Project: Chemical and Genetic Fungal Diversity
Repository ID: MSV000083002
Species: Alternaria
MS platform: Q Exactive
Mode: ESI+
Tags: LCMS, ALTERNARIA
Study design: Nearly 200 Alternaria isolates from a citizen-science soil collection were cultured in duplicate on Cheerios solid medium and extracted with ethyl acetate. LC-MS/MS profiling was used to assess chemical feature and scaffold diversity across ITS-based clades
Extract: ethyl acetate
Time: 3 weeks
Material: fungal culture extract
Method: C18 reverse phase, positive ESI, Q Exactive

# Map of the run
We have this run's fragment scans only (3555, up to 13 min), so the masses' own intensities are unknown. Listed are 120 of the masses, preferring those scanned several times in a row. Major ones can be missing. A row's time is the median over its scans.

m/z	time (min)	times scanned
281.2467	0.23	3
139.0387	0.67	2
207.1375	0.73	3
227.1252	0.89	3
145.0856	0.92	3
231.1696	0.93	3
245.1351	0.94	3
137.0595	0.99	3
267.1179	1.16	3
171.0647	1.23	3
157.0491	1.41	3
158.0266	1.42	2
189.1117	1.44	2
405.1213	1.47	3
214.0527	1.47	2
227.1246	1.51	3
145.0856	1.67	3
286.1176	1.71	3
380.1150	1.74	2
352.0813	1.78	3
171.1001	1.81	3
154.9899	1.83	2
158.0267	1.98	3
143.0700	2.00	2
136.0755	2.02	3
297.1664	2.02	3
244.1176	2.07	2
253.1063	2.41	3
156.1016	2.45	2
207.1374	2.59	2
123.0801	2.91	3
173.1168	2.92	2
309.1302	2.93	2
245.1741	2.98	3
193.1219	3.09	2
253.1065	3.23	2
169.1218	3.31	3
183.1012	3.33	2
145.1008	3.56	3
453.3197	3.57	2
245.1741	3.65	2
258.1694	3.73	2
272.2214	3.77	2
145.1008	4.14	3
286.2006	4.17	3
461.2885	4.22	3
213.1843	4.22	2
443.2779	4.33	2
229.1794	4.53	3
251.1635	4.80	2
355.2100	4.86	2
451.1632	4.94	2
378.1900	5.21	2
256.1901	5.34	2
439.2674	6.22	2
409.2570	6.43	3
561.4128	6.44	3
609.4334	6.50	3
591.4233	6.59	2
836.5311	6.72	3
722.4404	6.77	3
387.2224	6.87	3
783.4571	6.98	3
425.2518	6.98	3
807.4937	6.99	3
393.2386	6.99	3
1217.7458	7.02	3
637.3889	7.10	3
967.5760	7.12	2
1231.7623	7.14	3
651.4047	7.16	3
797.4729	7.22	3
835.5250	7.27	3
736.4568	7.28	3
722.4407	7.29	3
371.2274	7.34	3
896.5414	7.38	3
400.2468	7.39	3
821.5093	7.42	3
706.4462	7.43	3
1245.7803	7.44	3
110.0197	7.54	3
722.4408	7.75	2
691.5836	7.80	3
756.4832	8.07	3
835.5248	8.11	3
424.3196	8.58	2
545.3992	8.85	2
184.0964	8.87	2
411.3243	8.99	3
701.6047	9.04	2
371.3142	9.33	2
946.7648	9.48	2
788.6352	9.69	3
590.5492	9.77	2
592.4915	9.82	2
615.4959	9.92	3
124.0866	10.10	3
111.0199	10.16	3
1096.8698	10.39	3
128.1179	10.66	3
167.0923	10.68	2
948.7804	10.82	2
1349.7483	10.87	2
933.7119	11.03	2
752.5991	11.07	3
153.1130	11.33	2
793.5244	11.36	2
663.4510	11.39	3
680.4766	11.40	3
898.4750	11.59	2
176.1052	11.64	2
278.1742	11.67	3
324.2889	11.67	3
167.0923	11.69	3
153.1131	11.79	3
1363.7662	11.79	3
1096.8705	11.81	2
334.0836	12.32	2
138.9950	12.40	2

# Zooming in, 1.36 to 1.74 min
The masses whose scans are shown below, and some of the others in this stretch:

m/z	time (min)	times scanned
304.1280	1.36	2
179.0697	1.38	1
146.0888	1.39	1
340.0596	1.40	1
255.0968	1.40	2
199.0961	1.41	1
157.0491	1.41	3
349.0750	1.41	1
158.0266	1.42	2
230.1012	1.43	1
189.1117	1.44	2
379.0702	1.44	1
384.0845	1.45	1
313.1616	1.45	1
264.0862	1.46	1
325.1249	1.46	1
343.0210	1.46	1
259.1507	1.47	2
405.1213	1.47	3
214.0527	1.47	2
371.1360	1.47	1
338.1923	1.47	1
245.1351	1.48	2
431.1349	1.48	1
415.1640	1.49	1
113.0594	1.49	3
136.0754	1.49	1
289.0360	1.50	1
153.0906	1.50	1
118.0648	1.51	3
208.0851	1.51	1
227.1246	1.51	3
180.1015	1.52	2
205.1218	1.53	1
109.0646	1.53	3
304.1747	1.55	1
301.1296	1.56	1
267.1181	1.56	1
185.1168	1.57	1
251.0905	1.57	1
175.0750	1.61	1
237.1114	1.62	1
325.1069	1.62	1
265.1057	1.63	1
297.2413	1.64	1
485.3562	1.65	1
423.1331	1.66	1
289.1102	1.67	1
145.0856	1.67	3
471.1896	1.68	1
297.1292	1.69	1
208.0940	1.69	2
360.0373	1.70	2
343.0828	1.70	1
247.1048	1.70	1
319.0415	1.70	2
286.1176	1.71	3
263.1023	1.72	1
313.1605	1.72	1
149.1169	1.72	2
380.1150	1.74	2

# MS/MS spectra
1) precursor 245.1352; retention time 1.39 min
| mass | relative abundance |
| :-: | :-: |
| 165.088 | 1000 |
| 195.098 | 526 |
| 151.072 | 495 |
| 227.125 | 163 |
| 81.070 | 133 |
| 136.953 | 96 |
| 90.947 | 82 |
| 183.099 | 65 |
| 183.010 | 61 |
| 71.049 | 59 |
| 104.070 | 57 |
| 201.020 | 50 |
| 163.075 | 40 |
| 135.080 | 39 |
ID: Best ion formula, uncertain: C8H17N6O3+.
Fragment ions: 71.049 C4H7O+ | 104.070 C4H10NO2+ | 165.088 C6H9N6+ | 183.099 C6H11N6O+ (loss of C2H6O2) | 195.098 C7H11N6O+ | 227.125 C8H15N6O2+ (loss of H2O)

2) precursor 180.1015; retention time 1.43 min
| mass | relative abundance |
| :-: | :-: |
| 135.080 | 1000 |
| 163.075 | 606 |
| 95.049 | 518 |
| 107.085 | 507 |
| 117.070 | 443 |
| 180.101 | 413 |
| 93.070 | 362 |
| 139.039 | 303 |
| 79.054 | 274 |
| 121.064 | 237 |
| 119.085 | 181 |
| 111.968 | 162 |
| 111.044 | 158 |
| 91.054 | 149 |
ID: The ion is C10H14NO2+.
Fragment ions: 79.054 C6H7+ | 91.054 C7H7+ (loss of C3H7NO2) | 93.070 C7H9+ (loss of C3H5NO2) | 95.049 C6H7O+ (loss of C4H7NO) | 107.085 C8H11+ (loss of C2H3NO2) | 111.044 C6H7O2+ (loss of C4H7N) | 117.070 C9H9+ (loss of CH5NO2) | 119.085 C9H11+ (loss of CH3NO2) | 121.064 C8H9O+ (loss of C2H5NO) | 135.080 C9H11O+ (loss of CH3NO) | 163.075 C10H11O2+ (loss of NH3) | 180.101 C10H14NO2+ (precursor)

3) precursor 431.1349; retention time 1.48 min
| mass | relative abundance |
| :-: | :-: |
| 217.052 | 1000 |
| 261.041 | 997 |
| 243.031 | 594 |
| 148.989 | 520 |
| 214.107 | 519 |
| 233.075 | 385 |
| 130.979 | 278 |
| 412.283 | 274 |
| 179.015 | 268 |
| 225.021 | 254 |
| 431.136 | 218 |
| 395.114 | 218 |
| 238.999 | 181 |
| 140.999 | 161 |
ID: Precursor loses 2 H2O to 395.114.

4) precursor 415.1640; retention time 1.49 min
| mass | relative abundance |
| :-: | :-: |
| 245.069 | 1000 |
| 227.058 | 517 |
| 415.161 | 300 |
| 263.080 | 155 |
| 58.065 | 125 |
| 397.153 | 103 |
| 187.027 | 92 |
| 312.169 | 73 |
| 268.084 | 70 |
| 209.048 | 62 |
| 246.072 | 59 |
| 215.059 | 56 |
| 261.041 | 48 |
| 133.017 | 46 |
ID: Precursor loses H2O to 397.153. Fragments with one fitting formula: 58.065 C3H8N+. Candidate ion formulas, none certain: C17H27N4O6S+ 0.11.

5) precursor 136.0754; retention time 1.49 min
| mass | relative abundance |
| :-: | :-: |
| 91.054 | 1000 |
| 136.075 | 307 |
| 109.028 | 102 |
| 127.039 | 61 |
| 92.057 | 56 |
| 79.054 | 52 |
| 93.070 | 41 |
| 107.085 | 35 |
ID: The ion is C8H10NO+.
Fragment ions: 79.054 C6H7+ (loss of C2H3NO) | 91.054 C7H7+ (loss of CH3NO) | 93.070 C7H9+ (loss of HNCO) | 136.075 C8H10NO+ (precursor)

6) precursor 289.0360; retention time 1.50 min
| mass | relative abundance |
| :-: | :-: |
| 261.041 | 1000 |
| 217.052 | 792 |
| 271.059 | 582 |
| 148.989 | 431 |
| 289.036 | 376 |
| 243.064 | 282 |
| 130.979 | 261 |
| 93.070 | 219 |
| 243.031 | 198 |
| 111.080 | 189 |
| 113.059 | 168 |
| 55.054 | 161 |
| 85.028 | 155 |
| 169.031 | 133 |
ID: Probably not a sample metabolite as such: iron adduct ion, FeC10H17O6+.

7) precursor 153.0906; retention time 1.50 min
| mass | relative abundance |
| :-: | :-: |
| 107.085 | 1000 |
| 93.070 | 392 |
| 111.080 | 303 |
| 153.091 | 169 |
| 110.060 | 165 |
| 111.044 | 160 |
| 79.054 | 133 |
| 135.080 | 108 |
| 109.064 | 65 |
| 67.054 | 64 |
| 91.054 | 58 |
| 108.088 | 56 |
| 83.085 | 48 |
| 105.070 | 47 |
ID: The ion is C9H13O2+.
Fragment ions: 67.054 C5H7+ (loss of C4H6O2) | 79.054 C6H7+ (loss of C3H6O2) | 83.085 C6H11+ (loss of C3H2O2) | 91.054 C7H7+ (loss of C2H6O2) | 93.070 C7H9+ (loss of C2H4O2) | 105.070 C8H9+ (loss of CH4O2) | 107.085 C8H11+ (loss of CH2O2) | 109.064 C7H9O+ (loss of C2H4O) | 111.044 C6H7O2+ (loss of C3H6) | 111.080 C7H11O+ (loss of C2H2O) | 135.080 C9H11O+ (loss of H2O) | 153.091 C9H13O2+ (precursor)

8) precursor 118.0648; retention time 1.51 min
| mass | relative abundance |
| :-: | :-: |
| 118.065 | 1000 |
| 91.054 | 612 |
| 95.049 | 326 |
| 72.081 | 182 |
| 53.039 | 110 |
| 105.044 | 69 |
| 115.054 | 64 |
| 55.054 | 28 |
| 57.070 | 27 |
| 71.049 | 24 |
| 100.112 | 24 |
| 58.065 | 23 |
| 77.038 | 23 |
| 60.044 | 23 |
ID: The ion is C8H8N+.
Fragment ions: 53.039 C4H5+ (loss of C4H3N) | 91.054 C7H7+ (loss of HCN) | 118.065 C8H8N+ (precursor)

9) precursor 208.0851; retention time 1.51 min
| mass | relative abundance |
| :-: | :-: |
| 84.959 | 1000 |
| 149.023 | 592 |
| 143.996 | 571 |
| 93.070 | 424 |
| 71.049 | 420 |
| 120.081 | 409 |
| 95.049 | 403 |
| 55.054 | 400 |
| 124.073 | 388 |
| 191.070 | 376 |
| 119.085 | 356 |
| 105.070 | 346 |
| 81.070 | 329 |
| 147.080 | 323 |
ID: Fragments with one fitting formula: 105.070 C8H9+, 71.049 C4H7O+, 55.054 C4H7+.

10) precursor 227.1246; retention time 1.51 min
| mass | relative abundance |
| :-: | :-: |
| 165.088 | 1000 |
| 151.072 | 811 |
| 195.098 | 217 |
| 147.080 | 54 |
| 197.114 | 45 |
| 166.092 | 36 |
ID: Precursor loses CH4O to 195.098. Candidate ion formulas, none certain: C10H20NaO4+ 0.30.

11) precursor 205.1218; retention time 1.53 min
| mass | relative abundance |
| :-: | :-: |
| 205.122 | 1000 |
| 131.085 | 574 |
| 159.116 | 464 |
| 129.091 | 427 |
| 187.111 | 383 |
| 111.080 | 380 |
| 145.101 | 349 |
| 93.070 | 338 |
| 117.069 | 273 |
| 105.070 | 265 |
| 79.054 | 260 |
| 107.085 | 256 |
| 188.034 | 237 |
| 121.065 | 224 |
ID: The ion is C13H17O2+.
Fragment ions: 79.054 C6H7+ | 93.070 C7H9+ | 105.070 C8H9+ | 107.085 C8H11+ (loss of C5H6O2) | 111.080 C7H11O+ (loss of C6H6O) | 117.069 C9H9+ (loss of C4H8O2) | 121.065 C8H9O+ (loss of C5H8O) | 129.091 C7H13O2+ (loss of C6H4) | 131.085 C10H11+ (loss of C3H6O2) | 145.101 C11H13+ (loss of C2H4O2) | 159.116 C12H15+ (loss of CH2O2) | 187.111 C13H15O+ (loss of H2O) | 205.122 C13H17O2+ (precursor)

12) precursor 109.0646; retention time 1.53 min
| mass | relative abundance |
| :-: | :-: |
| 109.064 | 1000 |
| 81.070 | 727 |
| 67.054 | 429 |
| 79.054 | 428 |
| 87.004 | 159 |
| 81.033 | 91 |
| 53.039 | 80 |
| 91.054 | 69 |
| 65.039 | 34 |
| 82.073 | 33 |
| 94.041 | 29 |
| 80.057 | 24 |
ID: The ion is C7H9O+.
Fragment ions: 53.039 C4H5+ (loss of C3H4O) | 65.039 C5H5+ (loss of C2H4O) | 67.054 C5H7+ (loss of C2H2O) | 79.054 C6H7+ (loss of CH2O) | 81.033 C5H5O+ (loss of C2H4) | 81.070 C6H9+ (loss of CO) | 91.054 C7H7+ (loss of H2O) | 109.064 C7H9O+ (precursor)

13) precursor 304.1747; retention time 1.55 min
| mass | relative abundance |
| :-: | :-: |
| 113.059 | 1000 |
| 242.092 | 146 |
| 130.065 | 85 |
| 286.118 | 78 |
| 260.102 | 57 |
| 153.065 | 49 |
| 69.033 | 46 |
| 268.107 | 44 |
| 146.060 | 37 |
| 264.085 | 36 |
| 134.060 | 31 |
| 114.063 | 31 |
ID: Best ion formula, uncertain: C14H26NO6+. Class: Carboxylic acids and derivatives.
Fragment ions: 69.033 C4H5O+ | 113.059 C6H9O2+ | 130.065 C9H8N+

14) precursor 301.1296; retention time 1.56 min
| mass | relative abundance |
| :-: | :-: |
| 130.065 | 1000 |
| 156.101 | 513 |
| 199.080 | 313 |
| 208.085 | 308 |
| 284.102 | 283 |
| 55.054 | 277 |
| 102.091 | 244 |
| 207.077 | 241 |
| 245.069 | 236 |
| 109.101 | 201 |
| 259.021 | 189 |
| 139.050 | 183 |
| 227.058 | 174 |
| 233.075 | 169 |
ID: Precursor loses NH3 to 284.102. Fragments with one fitting formula: 156.101 C8H14NO2+, 139.050 C6H7N2O2+, 130.065 C9H8N+, 109.101 C8H13+, 102.091 C5H12NO+, 55.054 C4H7+. Possible markers: 130.065 (indole methylene).

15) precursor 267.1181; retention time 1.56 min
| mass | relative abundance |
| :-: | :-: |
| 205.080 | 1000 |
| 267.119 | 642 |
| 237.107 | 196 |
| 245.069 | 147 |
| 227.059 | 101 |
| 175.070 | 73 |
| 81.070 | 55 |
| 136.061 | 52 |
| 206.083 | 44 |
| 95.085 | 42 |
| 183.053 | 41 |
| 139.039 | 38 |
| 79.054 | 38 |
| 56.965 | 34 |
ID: Precursor loses CH2O to 237.107. Fragments with one fitting formula: 81.070 C6H9+.

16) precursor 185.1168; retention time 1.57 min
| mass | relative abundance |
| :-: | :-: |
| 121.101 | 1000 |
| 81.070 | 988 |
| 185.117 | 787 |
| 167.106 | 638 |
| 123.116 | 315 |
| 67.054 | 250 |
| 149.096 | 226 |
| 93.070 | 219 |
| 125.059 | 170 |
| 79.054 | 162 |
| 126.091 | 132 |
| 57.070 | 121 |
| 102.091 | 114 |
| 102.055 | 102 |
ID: Likely formula C10H16O3 ([M+H]+, ion C10H17O3+).
Fragment ions: 57.070 C4H9+ | 67.054 C5H7+ | 79.054 C6H7+ | 81.070 C6H9+ | 93.070 C7H9+ (loss of C3H8O3) | 123.116 C9H15+ (loss of CH2O3) | 125.059 C7H9O2+ (loss of C3H8O) | 149.096 C10H13O+ (loss of 2 H2O) | 167.106 C10H15O2+ (loss of H2O) | 185.117 C10H17O3+ (precursor)

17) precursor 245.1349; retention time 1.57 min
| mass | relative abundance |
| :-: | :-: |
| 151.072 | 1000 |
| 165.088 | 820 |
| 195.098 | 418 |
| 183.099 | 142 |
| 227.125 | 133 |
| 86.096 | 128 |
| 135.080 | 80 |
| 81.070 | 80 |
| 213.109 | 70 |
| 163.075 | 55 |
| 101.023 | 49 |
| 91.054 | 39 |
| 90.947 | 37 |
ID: Best ion formula, uncertain: C8H17N6O3+.
Fragment ions: 86.096 C5H12N+ | 101.023 C4H5O3+ | 165.088 C6H9N6+ | 183.099 C6H11N6O+ (loss of C2H6O2) | 195.098 C7H11N6O+ | 213.109 C7H13N6O2+ (loss of CH4O) | 227.125 C8H15N6O2+ (loss of H2O)

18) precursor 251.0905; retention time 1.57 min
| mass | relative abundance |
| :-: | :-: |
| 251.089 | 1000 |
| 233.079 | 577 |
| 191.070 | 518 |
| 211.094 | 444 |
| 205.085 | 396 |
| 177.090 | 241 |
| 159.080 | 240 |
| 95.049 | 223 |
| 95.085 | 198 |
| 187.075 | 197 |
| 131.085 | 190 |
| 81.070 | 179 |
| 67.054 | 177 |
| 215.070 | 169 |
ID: [M+H]+ of C13H14O5, probably Citrinin, CC1=C2C(=COC(C)C2C)C(=O)C(C(=O)O)=C1O.
Chance of each structure for C13H14O5 [M+H]+: 0.79 Citrinin, CC1=C2C(=COC(C)C2C)C(=O)C(C(=O)O)=C1O | 0.03 CC=C1C(=O)OC23C=CC4CC(O)OC(OC12)C43 | 0.18 something else
Fragment ions: 67.054 C5H7+ | 81.070 C6H9+ | 95.049 C6H7O+ | 95.085 C7H11+ | 131.085 C10H11+ | 159.080 C11H11O+ (loss of C2H4O4) | 177.090 C11H13O2+ (loss of C2H2O3) | 187.075 C12H11O2+ (loss of CH2O2 + H2O) | 191.070 C11H11O3+ (loss of C2H4O2) | 205.085 C12H13O3+ (loss of CH2O2) | 215.070 C13H11O3+ (loss of 2 H2O) | 233.079 C13H13O4+ (loss of H2O) | 251.089 C13H15O5+ (precursor)

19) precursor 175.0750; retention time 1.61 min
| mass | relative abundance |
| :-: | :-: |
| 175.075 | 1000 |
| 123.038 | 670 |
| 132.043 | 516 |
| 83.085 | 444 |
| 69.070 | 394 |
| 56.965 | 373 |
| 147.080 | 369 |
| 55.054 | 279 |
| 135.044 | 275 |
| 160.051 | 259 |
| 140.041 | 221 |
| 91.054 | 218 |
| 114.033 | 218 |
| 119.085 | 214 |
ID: Precursor loses CO to 147.080. Fragments with one fitting formula: 119.085 C9H11+, 91.054 C7H7+, 69.070 C5H9+, 55.054 C4H7+. Possible markers: 91.054 (benzyl or tropylium).

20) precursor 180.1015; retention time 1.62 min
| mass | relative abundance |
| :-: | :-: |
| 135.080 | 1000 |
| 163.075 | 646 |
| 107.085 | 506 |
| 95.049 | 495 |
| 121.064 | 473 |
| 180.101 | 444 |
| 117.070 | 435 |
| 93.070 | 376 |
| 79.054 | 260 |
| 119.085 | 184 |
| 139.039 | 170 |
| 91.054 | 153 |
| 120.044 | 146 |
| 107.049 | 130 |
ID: The ion is C10H14NO2+.
Fragment ions: 79.054 C6H7+ | 91.054 C7H7+ (loss of C3H7NO2) | 93.070 C7H9+ (loss of C3H5NO2) | 95.049 C6H7O+ (loss of C4H7NO) | 107.049 C7H7O+ (loss of C3H7NO) | 107.085 C8H11+ (loss of C2H3NO2) | 117.070 C9H9+ (loss of CH5NO2) | 119.085 C9H11+ (loss of CH3NO2) | 120.044 C7H6NO+ (loss of C3H8O) | 121.064 C8H9O+ (loss of C2H5NO) | 135.080 C9H11O+ (loss of CH3NO) | 163.075 C10H11O2+ (loss of NH3) | 180.101 C10H14NO2+ (precursor)

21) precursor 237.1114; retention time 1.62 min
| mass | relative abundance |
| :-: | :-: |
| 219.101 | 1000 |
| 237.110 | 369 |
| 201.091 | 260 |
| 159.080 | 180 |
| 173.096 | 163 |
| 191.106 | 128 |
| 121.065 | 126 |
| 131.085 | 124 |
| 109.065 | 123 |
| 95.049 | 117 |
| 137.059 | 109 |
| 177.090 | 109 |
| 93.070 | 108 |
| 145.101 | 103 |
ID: Likely formula C13H16O4 ([M+H]+, ion C13H17O4+).
Fragment ions: 93.070 C7H9+ | 95.049 C6H7O+ | 109.065 C7H9O+ | 121.065 C8H9O+ | 131.085 C10H11+ | 137.059 C8H9O2+ | 145.101 C11H13+ (loss of C2H4O4) | 159.080 C11H11O+ (loss of C2H6O3) | 173.096 C12H13O+ (loss of CH2O2 + H2O) | 177.090 C11H13O2+ (loss of C2H4O2) | 191.106 C12H15O2+ (loss of CH2O2) | 201.091 C13H13O2+ (loss of 2 H2O) | 219.101 C13H15O3+ (loss of H2O) | 237.110 C13H17O4+ (precursor)

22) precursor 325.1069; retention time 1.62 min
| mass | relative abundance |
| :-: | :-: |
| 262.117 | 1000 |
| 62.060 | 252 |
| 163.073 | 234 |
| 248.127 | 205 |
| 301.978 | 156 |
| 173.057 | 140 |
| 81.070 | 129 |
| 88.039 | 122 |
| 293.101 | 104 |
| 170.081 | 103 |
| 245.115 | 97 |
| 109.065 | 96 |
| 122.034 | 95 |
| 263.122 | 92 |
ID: Fragments with one fitting formula: 170.081 C8H12NO3+, 122.034 C5H4N3O+, 109.065 C7H9O+, 88.039 C3H6NO2+, 81.070 C6H9+, 62.060 C2H8NO+. Candidate ion formulas, none certain: C12H17N6O3S+ 0.28.

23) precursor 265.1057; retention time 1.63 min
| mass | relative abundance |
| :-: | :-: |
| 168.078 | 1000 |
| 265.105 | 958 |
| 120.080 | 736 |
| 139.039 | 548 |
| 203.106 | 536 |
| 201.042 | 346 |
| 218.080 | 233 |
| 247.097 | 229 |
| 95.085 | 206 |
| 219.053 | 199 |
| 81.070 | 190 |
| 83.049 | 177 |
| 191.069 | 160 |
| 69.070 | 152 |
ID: Fragments with one fitting formula: 139.039 C7H7O3+, 120.080 C8H10N+, 95.085 C7H11+, 83.049 C5H7O+, 81.070 C6H9+, 69.070 C5H9+. Possible markers: 120.080 (phenylalanine immonium).

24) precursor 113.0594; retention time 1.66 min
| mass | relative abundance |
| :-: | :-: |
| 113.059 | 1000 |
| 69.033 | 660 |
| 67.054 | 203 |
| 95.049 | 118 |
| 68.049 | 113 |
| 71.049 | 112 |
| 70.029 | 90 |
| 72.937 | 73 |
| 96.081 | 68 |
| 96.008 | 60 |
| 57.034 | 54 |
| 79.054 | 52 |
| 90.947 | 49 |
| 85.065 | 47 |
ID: The ion is C6H9O2+. May be an in-source fragment.
Fragment ions: 57.034 C3H5O+ (loss of C3H4O) | 67.054 C5H7+ (loss of CH2O2) | 69.033 C4H5O+ (loss of C2H4O) | 71.049 C4H7O+ (loss of C2H2O) | 85.065 C5H9O+ (loss of CO) | 95.049 C6H7O+ (loss of H2O) | 113.059 C6H9O2+ (precursor)

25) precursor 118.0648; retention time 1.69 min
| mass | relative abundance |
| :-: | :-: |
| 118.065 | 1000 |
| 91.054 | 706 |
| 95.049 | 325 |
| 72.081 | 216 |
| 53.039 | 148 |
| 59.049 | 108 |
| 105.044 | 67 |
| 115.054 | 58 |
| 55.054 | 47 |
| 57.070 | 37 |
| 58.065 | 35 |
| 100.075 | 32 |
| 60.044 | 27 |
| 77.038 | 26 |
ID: The ion is C8H8N+.
Fragment ions: 53.039 C4H5+ (loss of C4H3N) | 91.054 C7H7+ (loss of HCN) | 118.065 C8H8N+ (precursor)

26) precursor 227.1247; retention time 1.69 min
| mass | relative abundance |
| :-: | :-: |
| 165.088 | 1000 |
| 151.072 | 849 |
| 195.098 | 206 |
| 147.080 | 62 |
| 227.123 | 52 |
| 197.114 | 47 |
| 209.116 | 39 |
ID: Precursor loses CH4O to 195.098. Candidate ion formulas, none certain: C10H20NaO4+ 0.31.

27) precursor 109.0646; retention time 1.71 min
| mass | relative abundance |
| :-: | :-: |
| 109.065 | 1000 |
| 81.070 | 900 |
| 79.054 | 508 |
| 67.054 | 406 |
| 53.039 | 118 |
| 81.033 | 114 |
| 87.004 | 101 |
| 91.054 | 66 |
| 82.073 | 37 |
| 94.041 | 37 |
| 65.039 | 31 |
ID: The ion is C7H9O+.
Fragment ions: 53.039 C4H5+ (loss of C3H4O) | 67.054 C5H7+ (loss of C2H2O) | 79.054 C6H7+ (loss of CH2O) | 81.033 C5H5O+ (loss of C2H4) | 81.070 C6H9+ (loss of CO) | 91.054 C7H7+ (loss of H2O) | 109.065 C7H9O+ (precursor)

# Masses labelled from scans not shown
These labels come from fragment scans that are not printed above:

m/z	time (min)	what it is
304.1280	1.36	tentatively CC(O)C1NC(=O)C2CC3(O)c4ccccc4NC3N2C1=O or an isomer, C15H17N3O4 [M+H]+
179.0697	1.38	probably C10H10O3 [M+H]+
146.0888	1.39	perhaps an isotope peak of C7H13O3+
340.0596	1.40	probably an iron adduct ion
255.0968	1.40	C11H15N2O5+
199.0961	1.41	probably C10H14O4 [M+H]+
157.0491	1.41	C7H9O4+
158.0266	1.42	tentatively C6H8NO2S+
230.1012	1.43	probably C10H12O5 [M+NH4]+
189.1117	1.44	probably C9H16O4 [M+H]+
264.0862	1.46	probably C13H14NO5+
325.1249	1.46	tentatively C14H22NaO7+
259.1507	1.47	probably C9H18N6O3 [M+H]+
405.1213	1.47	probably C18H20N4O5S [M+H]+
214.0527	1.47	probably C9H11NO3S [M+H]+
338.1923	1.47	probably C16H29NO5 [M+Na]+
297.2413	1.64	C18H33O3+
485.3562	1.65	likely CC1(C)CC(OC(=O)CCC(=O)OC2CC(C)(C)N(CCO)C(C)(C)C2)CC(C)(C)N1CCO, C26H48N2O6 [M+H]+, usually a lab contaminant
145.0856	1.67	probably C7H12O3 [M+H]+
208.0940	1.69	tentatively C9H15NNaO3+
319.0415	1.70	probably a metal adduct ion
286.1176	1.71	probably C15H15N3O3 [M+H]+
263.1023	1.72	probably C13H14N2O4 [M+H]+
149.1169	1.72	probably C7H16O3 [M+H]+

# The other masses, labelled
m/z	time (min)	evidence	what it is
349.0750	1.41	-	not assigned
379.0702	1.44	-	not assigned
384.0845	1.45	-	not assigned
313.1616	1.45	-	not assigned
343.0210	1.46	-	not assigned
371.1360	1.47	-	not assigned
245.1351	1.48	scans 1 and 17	tentatively C8H17N6O3+
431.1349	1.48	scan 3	not assigned
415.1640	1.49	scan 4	not assigned
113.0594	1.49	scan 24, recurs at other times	C6H9O2+ (perhaps background, or a peak's tail)
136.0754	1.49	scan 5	C8H10NO+
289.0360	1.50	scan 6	probably an iron adduct ion
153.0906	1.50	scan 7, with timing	probably [M+H-2H2O]+ of the molecule that gives 189.1117 (C9H16O4)
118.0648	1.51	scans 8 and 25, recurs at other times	C8H8N+ (perhaps background, or a peak's tail)
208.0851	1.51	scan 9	not assigned
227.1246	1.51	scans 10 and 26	not assigned
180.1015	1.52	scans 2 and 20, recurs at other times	C10H14NO2+ (perhaps background, or a peak's tail)
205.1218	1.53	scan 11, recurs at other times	C13H17O2+ (perhaps background, or a peak's tail)
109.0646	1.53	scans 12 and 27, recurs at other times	C7H9O+ (perhaps background, or a peak's tail)
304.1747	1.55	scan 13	tentatively C14H26NO6+
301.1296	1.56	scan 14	not assigned
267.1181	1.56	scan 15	not assigned
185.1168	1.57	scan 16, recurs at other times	probably C10H16O3 [M+H]+ (perhaps background, or a peak's tail)
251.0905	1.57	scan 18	likely Citrinin, C13H14O5 [M+H]+
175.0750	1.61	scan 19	not assigned
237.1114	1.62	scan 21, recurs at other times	probably C13H16O4 [M+H]+ (perhaps background, or a peak's tail)
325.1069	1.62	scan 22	not assigned
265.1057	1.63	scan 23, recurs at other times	not assigned (perhaps background, or a peak's tail)
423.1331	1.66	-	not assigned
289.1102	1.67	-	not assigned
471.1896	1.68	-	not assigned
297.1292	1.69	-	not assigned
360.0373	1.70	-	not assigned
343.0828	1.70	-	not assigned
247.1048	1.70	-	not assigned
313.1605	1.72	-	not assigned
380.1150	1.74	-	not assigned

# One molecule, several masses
- At 1.44 min, 2 masses probably come from one molecule, C9H16O4: 189.1117 [M+H]+ and 153.0906 [M+H-2H2O]+.